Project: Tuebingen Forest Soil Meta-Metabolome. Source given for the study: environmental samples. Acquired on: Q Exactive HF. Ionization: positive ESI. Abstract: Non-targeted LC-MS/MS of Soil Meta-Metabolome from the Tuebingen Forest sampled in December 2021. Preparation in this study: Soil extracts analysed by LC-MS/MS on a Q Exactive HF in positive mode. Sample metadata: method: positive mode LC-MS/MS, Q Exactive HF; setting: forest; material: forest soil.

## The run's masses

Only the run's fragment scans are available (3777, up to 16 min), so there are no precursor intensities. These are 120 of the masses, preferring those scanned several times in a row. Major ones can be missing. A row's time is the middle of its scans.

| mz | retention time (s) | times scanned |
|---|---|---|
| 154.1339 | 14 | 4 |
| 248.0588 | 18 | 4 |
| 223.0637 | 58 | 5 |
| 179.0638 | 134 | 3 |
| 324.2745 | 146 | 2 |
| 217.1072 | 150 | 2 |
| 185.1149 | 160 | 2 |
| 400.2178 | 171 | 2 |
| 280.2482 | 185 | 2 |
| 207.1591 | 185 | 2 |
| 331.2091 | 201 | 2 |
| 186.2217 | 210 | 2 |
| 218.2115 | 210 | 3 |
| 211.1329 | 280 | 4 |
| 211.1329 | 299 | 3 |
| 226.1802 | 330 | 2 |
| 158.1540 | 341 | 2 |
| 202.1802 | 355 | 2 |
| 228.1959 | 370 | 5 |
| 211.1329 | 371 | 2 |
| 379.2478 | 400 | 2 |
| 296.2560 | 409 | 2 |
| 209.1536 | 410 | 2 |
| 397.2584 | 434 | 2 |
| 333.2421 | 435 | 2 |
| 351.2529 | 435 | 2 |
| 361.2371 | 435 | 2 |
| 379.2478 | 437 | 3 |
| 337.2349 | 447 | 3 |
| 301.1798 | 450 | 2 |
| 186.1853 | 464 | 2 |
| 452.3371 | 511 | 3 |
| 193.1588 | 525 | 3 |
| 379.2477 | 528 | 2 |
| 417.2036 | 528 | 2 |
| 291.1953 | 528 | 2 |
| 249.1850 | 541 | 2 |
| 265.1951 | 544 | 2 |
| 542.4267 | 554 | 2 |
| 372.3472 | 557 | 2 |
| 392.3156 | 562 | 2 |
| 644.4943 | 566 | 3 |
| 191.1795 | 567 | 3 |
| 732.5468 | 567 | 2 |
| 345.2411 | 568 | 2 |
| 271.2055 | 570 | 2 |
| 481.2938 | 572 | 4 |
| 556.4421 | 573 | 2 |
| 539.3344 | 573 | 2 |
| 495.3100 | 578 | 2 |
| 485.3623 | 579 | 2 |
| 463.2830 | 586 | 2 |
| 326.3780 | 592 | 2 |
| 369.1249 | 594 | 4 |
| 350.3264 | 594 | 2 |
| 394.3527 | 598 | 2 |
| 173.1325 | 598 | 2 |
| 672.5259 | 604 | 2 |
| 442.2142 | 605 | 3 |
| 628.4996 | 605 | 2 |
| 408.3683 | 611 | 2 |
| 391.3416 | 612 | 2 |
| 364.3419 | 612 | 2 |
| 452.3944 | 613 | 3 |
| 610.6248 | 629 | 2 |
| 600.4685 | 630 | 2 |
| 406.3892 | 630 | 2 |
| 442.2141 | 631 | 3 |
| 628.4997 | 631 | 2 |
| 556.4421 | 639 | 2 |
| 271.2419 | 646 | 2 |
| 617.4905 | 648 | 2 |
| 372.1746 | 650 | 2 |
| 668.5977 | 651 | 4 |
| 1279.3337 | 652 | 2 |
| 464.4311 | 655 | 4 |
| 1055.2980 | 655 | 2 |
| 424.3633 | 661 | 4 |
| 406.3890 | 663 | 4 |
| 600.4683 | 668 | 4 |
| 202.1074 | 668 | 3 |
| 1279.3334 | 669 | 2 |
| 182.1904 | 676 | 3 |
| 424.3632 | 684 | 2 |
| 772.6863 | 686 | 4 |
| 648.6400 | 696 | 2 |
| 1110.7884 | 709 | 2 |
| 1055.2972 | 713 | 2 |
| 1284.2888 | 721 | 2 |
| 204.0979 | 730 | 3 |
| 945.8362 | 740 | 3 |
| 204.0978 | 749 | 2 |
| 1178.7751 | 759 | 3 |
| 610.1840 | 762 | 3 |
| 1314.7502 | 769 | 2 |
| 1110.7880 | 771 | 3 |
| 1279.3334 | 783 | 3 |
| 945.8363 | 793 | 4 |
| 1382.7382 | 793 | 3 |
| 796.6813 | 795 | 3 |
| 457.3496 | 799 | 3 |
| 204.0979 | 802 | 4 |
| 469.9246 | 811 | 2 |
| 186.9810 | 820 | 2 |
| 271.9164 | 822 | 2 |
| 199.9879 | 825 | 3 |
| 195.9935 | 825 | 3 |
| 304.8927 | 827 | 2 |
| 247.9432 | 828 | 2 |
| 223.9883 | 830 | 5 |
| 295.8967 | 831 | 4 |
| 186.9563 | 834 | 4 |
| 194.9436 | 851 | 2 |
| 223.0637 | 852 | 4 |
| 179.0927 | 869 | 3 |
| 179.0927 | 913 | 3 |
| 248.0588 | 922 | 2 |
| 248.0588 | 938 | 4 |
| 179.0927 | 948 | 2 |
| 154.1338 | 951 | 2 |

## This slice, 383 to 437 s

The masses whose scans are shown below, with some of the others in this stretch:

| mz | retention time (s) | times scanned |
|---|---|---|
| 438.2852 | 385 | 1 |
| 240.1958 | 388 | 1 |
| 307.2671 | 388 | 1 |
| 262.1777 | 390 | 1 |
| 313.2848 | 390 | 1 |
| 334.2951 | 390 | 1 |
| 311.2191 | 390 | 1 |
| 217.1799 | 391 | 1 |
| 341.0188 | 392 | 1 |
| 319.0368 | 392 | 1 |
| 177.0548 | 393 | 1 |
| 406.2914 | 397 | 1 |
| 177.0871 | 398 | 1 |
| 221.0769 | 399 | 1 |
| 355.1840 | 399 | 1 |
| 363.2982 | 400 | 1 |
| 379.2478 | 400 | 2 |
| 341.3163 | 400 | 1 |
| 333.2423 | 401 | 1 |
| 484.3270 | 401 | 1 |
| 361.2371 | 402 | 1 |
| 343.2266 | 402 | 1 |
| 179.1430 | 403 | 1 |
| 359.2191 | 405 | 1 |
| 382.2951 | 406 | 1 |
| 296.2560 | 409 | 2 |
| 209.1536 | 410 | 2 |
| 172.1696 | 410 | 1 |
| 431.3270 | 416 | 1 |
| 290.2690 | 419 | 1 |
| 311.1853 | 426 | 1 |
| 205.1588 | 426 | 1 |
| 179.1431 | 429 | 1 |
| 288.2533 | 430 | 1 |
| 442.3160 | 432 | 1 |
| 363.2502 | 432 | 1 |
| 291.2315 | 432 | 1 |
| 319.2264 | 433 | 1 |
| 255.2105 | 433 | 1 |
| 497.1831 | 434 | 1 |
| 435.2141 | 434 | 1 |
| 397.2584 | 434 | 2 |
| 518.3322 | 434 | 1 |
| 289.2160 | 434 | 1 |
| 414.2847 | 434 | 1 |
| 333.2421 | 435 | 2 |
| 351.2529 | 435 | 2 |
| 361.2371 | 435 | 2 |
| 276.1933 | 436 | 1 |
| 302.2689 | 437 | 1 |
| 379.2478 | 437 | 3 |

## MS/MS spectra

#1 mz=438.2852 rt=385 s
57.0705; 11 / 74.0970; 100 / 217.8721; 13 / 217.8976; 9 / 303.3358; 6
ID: By mass alone: 74.0970 C4H12N+. Tentative formulas, best first: C24H40NO6+, score 0.18. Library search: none.

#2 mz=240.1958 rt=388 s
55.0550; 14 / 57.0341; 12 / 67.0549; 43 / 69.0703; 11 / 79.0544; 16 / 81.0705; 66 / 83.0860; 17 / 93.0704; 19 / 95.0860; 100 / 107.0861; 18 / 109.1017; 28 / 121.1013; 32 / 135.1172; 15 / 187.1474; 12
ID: Ion formula C14H26NO2+; adduct and structure open. Estimated probability 0.99.
Peaks:
55.0550 C4H7+
57.0341 C3H5O+
67.0549 C5H7+
69.0703 C5H9+
79.0544 C6H7+
81.0705 C6H9+
83.0860 C6H11+
93.0704 C7H9+
95.0860 C7H11+
107.0861 C8H11+
109.1017 C8H13+
121.1013 C9H13+
135.1172 C10H15+

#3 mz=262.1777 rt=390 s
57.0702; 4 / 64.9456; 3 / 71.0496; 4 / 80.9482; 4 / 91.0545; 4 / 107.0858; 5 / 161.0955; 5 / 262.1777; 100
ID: Ion formula C14H25NNaO2+; adduct and structure open. Another ion of the same compound would help confirm this. Estimated probability 0.97.
Peaks:
57.0702 C4H9+
71.0496 C4H7O+
91.0545 C7H7+
107.0858 C8H11+
161.0955 C11H13O+
262.1777 precursor

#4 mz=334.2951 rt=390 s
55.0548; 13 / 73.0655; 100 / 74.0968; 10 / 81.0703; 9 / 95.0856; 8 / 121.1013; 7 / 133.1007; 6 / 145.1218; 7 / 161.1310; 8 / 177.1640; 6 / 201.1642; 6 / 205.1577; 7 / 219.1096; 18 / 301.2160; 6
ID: Likely formula C18H39NO4 ([M+H]+, ion C18H40NO4+). Estimated probability 0.79.
Peaks:
55.0548 C4H7+
73.0655 C4H9O+
74.0968 C4H12N+
81.0703 C6H9+
95.0856 C7H11+
121.1013 C9H13+
133.1007 C10H13+
145.1218 C8H17O2+
177.1640 C13H21+

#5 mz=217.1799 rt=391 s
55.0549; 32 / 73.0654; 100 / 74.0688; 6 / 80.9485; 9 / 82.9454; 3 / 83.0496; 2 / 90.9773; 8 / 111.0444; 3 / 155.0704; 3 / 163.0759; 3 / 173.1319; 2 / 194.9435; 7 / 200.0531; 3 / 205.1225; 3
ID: Ion formula C12H25O3+; adduct and structure open. Estimated probability 0.98.
Peaks:
55.0549 C4H7+
73.0654 C4H9O+

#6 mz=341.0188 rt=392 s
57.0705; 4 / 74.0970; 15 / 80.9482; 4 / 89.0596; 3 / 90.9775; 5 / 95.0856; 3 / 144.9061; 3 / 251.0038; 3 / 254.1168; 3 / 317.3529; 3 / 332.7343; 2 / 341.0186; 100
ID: By mass alone: 95.0856 C7H11+, 89.0596 C4H9O2+, 74.0970 C4H12N+. Possible markers: 89.0596 (polyethylene glycol unit). Formula: undetermined. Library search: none.

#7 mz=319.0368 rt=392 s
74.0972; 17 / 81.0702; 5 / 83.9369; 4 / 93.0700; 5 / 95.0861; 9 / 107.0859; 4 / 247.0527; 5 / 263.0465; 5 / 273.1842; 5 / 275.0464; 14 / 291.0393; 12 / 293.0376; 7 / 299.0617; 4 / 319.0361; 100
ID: By mass alone: 107.0859 C8H11+, 95.0861 C7H11+, 93.0700 C7H9+, 81.0702 C6H9+. Formula: undetermined. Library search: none.

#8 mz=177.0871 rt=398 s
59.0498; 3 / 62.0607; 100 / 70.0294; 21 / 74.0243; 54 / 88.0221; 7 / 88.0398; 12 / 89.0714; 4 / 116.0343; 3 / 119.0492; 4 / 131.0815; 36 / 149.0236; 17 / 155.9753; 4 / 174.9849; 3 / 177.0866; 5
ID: Likely formula C6H12N2O4 ([M+H]+, ion C6H13N2O4+). Estimated probability 0.96.
Peaks:
62.0607 C2H8NO+
70.0294 C3H4NO+
74.0243 C2H4NO2+
88.0398 C3H6NO2+
89.0714 C3H9N2O+
131.0815 C5H11N2O2+
177.0866 precursor

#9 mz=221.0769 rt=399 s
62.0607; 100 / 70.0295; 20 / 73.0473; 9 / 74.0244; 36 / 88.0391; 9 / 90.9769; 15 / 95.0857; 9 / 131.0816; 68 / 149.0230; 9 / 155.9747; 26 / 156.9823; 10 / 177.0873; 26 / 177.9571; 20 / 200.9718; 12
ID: Tentative composition C7H13N2O6+. Estimated probability 0.63.
Peaks:
62.0607 C2H8NO+
70.0295 C3H4NO+
74.0244 C2H4NO2+
88.0391 C3H6NO2+
131.0816 C5H11N2O2+
177.0873 C6H13N2O4+

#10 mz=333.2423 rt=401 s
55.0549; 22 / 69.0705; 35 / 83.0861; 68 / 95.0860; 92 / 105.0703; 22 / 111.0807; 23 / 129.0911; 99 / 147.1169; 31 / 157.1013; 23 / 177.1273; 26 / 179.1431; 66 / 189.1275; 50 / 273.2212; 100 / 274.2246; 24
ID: Ion formula C21H33O3+; adduct and structure open. Estimated probability 1.00.
Peaks:
55.0549 C4H7+
69.0705 C5H9+
83.0861 C6H11+
95.0860 C7H11+
105.0703 C8H9+
111.0807 C7H11O+
129.0911 C7H13O2+
147.1169 C11H15+
157.1013 C12H13+
177.1273 C12H17O+
179.1431 C12H19O+
189.1275 C13H17O+
273.2212 C19H29O+

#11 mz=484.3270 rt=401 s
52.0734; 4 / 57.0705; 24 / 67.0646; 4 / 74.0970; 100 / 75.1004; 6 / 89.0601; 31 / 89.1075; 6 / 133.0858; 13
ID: Tentative formulas, best first: C26H46NO7+, score 0.58. If C26H46NO7+: fragments: 74.0970 C4H12N+, 57.0705 C4H9+. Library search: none.

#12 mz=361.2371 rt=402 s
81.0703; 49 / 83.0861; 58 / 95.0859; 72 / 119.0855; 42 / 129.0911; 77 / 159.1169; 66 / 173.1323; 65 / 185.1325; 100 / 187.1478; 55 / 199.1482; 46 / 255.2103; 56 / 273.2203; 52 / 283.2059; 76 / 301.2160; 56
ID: Ion formula C22H33O4+; adduct and structure open. Estimated probability 1.00.
Peaks:
81.0703 C6H9+
83.0861 C6H11+
95.0859 C7H11+
119.0855 C9H11+
129.0911 C7H13O2+
159.1169 C12H15+
173.1323 C13H17+
185.1325 C14H17+
187.1478 C14H19+
199.1482 C15H19+
255.2103 C19H27+
283.2059 C20H27O+
301.2160 C20H29O2+

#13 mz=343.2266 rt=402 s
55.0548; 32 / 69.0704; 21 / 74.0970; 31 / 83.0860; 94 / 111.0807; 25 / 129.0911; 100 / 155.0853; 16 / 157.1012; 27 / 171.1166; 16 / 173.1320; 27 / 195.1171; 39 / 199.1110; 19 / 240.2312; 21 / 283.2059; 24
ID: Ion formula C22H31O3+; adduct and structure open. Estimated probability 1.00.
Peaks:
55.0548 C4H7+
69.0704 C5H9+
83.0860 C6H11+
111.0807 C7H11O+
129.0911 C7H13O2+
155.0853 C12H11+
157.1012 C12H13+
171.1166 C13H15+
173.1320 C13H17+
195.1171 C15H15+
283.2059 C20H27O+

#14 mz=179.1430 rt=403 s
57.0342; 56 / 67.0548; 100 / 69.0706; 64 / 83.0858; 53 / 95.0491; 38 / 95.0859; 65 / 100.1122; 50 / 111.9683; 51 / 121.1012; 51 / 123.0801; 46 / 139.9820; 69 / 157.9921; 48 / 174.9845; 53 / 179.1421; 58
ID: Ion formula C12H19O+; adduct and structure open. Estimated probability 0.99.
Peaks:
57.0342 C3H5O+
67.0548 C5H7+
69.0706 C5H9+
83.0858 C6H11+
95.0491 C6H7O+
95.0859 C7H11+
121.1012 C9H13+
123.0801 C8H11O+
179.1421 precursor

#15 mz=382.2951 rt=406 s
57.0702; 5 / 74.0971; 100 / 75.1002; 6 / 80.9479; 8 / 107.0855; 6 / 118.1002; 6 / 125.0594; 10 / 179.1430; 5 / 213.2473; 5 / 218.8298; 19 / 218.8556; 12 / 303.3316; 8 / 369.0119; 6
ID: Ion formula C22H40NO4+; adduct and structure open. A better scan would help confirm this. Estimated probability 0.90.
Peaks:
57.0702 C4H9+
74.0971 C4H12N+
107.0855 C8H11+
125.0594 C7H9O2+
179.1430 C12H19O+

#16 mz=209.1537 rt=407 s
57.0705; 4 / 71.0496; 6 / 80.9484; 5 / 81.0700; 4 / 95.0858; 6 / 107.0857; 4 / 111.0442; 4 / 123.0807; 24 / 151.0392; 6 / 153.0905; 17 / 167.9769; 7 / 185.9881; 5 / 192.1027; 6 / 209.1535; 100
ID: Ion formula C13H21O2+; adduct and structure open. Estimated probability 0.99.
Chance of each structure for C13H20O2 [M+H]+:
0.32 CC(=O)C=CC12OC1(C)CCCC2(C)C
0.04 (2,7,7-trimethyl-6-bicyclo[3.1.1]hept-2-enyl) propanoate, CCC(=O)OC1C2CC=C(C)C1C2(C)C
0.64 other
Peaks:
57.0705 C4H9+
71.0496 C4H7O+
81.0700 C6H9+
95.0858 C7H11+
107.0857 C8H11+
111.0442 C6H7O2+
123.0807 C8H11O+
153.0905 C9H13O2+
209.1535 precursor

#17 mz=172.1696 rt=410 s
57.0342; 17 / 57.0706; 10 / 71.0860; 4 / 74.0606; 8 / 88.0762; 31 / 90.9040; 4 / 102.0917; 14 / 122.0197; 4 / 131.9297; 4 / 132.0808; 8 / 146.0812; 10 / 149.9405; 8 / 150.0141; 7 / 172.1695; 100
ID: Likely formula C10H21NO ([M+H]+, ion C10H22NO+). Estimated probability 0.92.
Peaks:
57.0342 C3H5O+
57.0706 C4H9+
71.0860 C5H11+
74.0606 C3H8NO+
88.0762 C4H10NO+
102.0917 C5H12NO+
172.1695 precursor

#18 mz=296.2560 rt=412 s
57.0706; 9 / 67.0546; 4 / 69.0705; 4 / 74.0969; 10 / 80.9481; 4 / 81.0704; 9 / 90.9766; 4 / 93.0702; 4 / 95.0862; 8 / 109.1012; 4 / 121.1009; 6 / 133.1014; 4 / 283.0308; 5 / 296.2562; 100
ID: Ion formula C16H35NNaO2+; adduct and structure open. Another ion of the same compound would help confirm this. Estimated probability 0.98.
Peaks:
57.0706 C4H9+
67.0546 C5H7+
69.0705 C5H9+
74.0969 C4H12N+
81.0704 C6H9+
93.0702 C7H9+
95.0862 C7H11+
109.1012 C8H13+
121.1009 C9H13+
296.2562 precursor

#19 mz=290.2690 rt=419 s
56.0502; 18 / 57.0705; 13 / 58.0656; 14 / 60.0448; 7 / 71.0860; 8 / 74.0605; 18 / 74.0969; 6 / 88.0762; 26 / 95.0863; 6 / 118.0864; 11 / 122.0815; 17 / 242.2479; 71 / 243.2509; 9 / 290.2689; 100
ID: Ion formula C16H36NO3+; adduct and structure open. Estimated probability 0.99.
Chance of each structure for C16H35NO3 [M+H]+:
0.52 N,N-bis(2-hydroxyethyl)dodecan-1-amine oxide, CCCCCCCCCCCC[N+]([O-])(CCO)CCO
0.48 other
Peaks:
56.0502 C3H6N+
57.0705 C4H9+
58.0656 C3H8N+
60.0448 C2H6NO+
71.0860 C5H11+
74.0605 C3H8NO+
74.0969 C4H12N+
88.0762 C4H10NO+
95.0863 C7H11+
118.0864 C5H12NO2+
122.0815 C4H12NO3+
242.2479 C15H32NO+
290.2689 precursor

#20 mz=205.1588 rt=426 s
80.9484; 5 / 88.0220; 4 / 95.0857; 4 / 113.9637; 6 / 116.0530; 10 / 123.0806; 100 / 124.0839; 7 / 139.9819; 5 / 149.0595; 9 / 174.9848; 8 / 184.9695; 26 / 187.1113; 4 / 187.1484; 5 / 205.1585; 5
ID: Ion formula C14H21O+; adduct and structure open. Estimated probability 0.99.
Peaks:
95.0857 C7H11+
123.0806 C8H11O+
187.1484 C14H19+
205.1585 precursor

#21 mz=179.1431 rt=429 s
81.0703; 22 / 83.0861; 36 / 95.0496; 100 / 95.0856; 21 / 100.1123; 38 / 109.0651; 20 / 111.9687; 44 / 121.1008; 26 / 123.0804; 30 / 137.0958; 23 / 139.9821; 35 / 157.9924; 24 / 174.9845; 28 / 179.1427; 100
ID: Ion formula C12H19O+; adduct and structure open. Estimated probability 1.00.
Peaks:
81.0703 C6H9+
83.0861 C6H11+
95.0496 C6H7O+
95.0856 C7H11+
109.0651 C7H9O+
121.1008 C9H13+
123.0804 C8H11O+
137.0958 C9H13O+
179.1427 precursor

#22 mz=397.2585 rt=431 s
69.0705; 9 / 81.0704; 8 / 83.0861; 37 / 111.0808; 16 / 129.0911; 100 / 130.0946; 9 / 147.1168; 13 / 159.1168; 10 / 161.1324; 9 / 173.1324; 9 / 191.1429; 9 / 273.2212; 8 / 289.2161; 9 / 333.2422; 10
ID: Tentative composition C22H37O6+. Estimated probability 0.78.
Peaks:
69.0705 C5H9+
81.0704 C6H9+
83.0861 C6H11+
111.0808 C7H11O+
129.0911 C7H13O2+
147.1168 C11H15+
159.1168 C12H15+
161.1324 C12H17+
173.1324 C13H17+
191.1429 C13H19O+
273.2212 C19H29O+
289.2161 C19H29O2+
333.2422 C21H33O3+

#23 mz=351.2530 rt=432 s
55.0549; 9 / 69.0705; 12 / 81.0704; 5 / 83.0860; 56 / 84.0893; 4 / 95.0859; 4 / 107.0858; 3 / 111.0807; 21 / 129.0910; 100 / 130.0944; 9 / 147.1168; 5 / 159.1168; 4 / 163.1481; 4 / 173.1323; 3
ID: Likely formula C21H34O4 ([M+H]+, ion C21H35O4+). Estimated probability 0.92.
Peaks:
55.0549 C4H7+
69.0705 C5H9+
81.0704 C6H9+
83.0860 C6H11+
95.0859 C7H11+
111.0807 C7H11O+
129.0910 C7H13O2+
147.1168 C11H15+

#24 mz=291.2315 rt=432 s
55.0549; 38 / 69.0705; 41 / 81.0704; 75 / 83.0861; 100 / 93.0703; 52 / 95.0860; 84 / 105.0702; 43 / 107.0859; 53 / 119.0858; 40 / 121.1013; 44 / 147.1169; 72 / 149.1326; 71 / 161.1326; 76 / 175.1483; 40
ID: Ion formula C19H31O2+; adduct and structure open. Estimated probability 1.00.
Peaks:
55.0549 C4H7+
69.0705 C5H9+
81.0704 C6H9+
83.0861 C6H11+
93.0703 C7H9+
95.0860 C7H11+
105.0702 C8H9+
107.0859 C8H11+
119.0858 C9H11+
121.1013 C9H13+
147.1169 C11H15+
149.1326 C11H17+
161.1326 C12H17+
175.1483 C13H19+

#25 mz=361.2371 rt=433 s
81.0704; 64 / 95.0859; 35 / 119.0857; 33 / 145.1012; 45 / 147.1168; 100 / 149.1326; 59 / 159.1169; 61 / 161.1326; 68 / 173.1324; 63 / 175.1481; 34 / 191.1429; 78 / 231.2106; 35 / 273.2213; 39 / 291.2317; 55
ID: Ion formula C22H33O4+; adduct and structure open. Estimated probability 1.00.
Peaks:
81.0704 C6H9+
95.0859 C7H11+
119.0857 C9H11+
145.1012 C11H13+
147.1168 C11H15+
149.1326 C11H17+
159.1169 C12H15+
161.1326 C12H17+
173.1324 C13H17+
175.1481 C13H19+
191.1429 C13H19O+
231.2106 C17H27+
273.2213 C19H29O+
291.2317 C19H31O2+

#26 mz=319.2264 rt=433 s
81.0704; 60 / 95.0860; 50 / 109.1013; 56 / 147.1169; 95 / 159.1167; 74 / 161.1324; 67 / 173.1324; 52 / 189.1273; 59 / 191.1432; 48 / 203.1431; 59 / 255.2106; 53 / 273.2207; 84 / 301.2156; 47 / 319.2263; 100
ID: Ion formula C20H31O3+; adduct and structure open. Estimated probability 0.99.
Peaks:
81.0704 C6H9+
95.0860 C7H11+
109.1013 C8H13+
147.1169 C11H15+
159.1167 C12H15+
161.1324 C12H17+
173.1324 C13H17+
189.1273 C13H17O+
191.1432 C13H19O+
203.1431 C14H19O+
255.2106 C19H27+
319.2263 precursor

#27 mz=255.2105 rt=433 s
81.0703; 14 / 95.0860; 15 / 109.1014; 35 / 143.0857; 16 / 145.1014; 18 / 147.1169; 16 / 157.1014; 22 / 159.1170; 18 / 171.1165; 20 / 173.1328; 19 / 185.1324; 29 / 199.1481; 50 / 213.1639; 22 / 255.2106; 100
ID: Ion formula C19H27+; adduct and structure open. Estimated probability 1.00.
Peaks:
81.0703 C6H9+
95.0860 C7H11+
109.1014 C8H13+
143.0857 C11H11+
145.1014 C11H13+
147.1169 C11H15+
157.1014 C12H13+
159.1170 C12H15+
171.1165 C13H15+
173.1328 C13H17+
185.1324 C14H17+
199.1481 C15H19+
213.1639 C16H21+
255.2106 precursor

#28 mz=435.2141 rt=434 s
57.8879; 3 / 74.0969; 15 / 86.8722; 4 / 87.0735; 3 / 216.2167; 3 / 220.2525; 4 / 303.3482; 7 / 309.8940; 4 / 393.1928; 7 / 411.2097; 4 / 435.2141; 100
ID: Ion formula C22H36KO6+; adduct and structure open. Another ion of the same compound would help confirm this.

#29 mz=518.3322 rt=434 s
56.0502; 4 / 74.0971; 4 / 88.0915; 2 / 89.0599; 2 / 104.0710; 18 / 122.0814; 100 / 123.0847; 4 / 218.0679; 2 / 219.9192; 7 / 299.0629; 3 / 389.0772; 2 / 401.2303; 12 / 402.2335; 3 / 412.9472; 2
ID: Tentative composition C26H48NO9+. Estimated probability 0.79.
Peaks:
74.0971 C4H12N+
104.0710 C4H10NO2+
122.0814 C4H12NO3+

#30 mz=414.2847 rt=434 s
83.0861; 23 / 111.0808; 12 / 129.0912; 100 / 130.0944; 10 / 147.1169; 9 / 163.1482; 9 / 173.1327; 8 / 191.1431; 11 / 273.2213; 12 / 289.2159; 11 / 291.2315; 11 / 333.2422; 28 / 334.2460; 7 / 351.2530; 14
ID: Likely formula C22H36O6 ([M+NH4]+, ion C22H40NO6+). Estimated probability 0.96.
Peaks:
83.0861 C6H11+
111.0808 C7H11O+
129.0912 C7H13O2+
147.1169 C11H15+
163.1482 C12H19+
173.1327 C13H17+
191.1431 C13H19O+
273.2213 C19H29O+
289.2159 C19H29O2+
333.2422 C21H33O3+
351.2530 C21H35O4+

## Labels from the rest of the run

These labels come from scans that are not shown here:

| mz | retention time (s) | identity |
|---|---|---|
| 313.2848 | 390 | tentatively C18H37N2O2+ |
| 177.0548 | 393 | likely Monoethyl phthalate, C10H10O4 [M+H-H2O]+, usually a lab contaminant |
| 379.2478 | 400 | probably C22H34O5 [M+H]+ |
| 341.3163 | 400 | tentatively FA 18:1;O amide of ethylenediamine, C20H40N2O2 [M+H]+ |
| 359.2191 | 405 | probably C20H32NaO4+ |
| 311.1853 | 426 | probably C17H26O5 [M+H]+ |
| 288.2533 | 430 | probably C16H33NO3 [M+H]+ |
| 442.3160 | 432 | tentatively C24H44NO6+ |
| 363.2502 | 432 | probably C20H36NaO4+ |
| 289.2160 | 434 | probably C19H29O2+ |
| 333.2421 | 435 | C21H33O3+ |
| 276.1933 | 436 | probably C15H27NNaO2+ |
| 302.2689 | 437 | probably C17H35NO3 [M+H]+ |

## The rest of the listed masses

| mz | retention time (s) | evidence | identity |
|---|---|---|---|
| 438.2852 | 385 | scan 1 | unknown |
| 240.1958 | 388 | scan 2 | C14H26NO2+ |
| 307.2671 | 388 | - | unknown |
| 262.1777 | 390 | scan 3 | probably C14H25NNaO2+ |
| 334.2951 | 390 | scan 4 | probably C18H39NO4 [M+H]+ |
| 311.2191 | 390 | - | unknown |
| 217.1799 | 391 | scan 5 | C12H25O3+ |
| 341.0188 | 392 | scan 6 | unknown |
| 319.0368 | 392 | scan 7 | unknown |
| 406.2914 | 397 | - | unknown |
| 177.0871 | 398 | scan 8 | probably C6H12N2O4 [M+H]+ |
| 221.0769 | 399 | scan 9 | tentatively C7H13N2O6+ |
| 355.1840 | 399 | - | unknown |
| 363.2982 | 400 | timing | probably [M+Na]+ of the molecule that gives 341.3163 (tentatively FA 18:1;O amide of ethylenediamine) |
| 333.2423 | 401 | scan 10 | C21H33O3+ |
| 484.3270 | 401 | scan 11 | unknown |
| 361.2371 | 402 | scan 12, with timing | probably [M+H-H2O]+ of the molecule that gives 379.2478 (C22H34O5) |
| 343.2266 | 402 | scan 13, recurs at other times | C22H31O3+ (perhaps background, or a peak's tail) |
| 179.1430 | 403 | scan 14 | C12H19O+ |
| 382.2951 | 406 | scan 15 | probably C22H40NO4+ |
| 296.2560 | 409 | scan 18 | probably C16H35NNaO2+ |
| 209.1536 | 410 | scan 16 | C13H21O2+ |
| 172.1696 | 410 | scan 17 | probably C10H21NO [M+H]+ |
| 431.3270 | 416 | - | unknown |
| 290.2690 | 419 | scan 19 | C16H36NO3+ |
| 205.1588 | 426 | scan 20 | C14H21O+ |
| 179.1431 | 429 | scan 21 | C12H19O+ |
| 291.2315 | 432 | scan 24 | C19H31O2+ |
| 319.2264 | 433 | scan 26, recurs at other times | C20H31O3+ (perhaps background, or a peak's tail) |
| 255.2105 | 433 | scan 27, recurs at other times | C19H27+ (perhaps background, or a peak's tail) |
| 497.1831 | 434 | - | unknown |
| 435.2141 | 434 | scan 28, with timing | probably [M+K]+ of the molecule that gives 414.2847 (C22H36O6) |
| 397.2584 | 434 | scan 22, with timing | probably [M+H]+ of the molecule that gives 414.2847 (C22H36O6) |
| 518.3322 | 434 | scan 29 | tentatively C26H48NO9+ |
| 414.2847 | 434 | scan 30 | probably C22H36O6 [M+NH4]+ |
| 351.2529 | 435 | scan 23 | probably C21H34O4 [M+H]+ |
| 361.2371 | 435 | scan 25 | C22H33O4+ |
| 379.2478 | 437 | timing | probably [M+H-H2O]+ of the molecule that gives 414.2847 (C22H36O6) |

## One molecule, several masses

- At 400 s, 2 masses probably come from one molecule, C22H34O5: 379.2478 [M+H]+ and 361.2371 [M+H-H2O]+.
- At 400 s, 2 masses probably come from one molecule, tentatively FA 18:1;O amide of ethylenediamine (C20H40N2O2): 341.3163 [M+H]+ and 363.2982 [M+Na]+.
- At 434 s, 4 masses probably come from one molecule, C22H36O6: 414.2847 [M+NH4]+, 397.2584 [M+H]+, 435.2141 [M+K]+ and 379.2478 [M+H-H2O]+.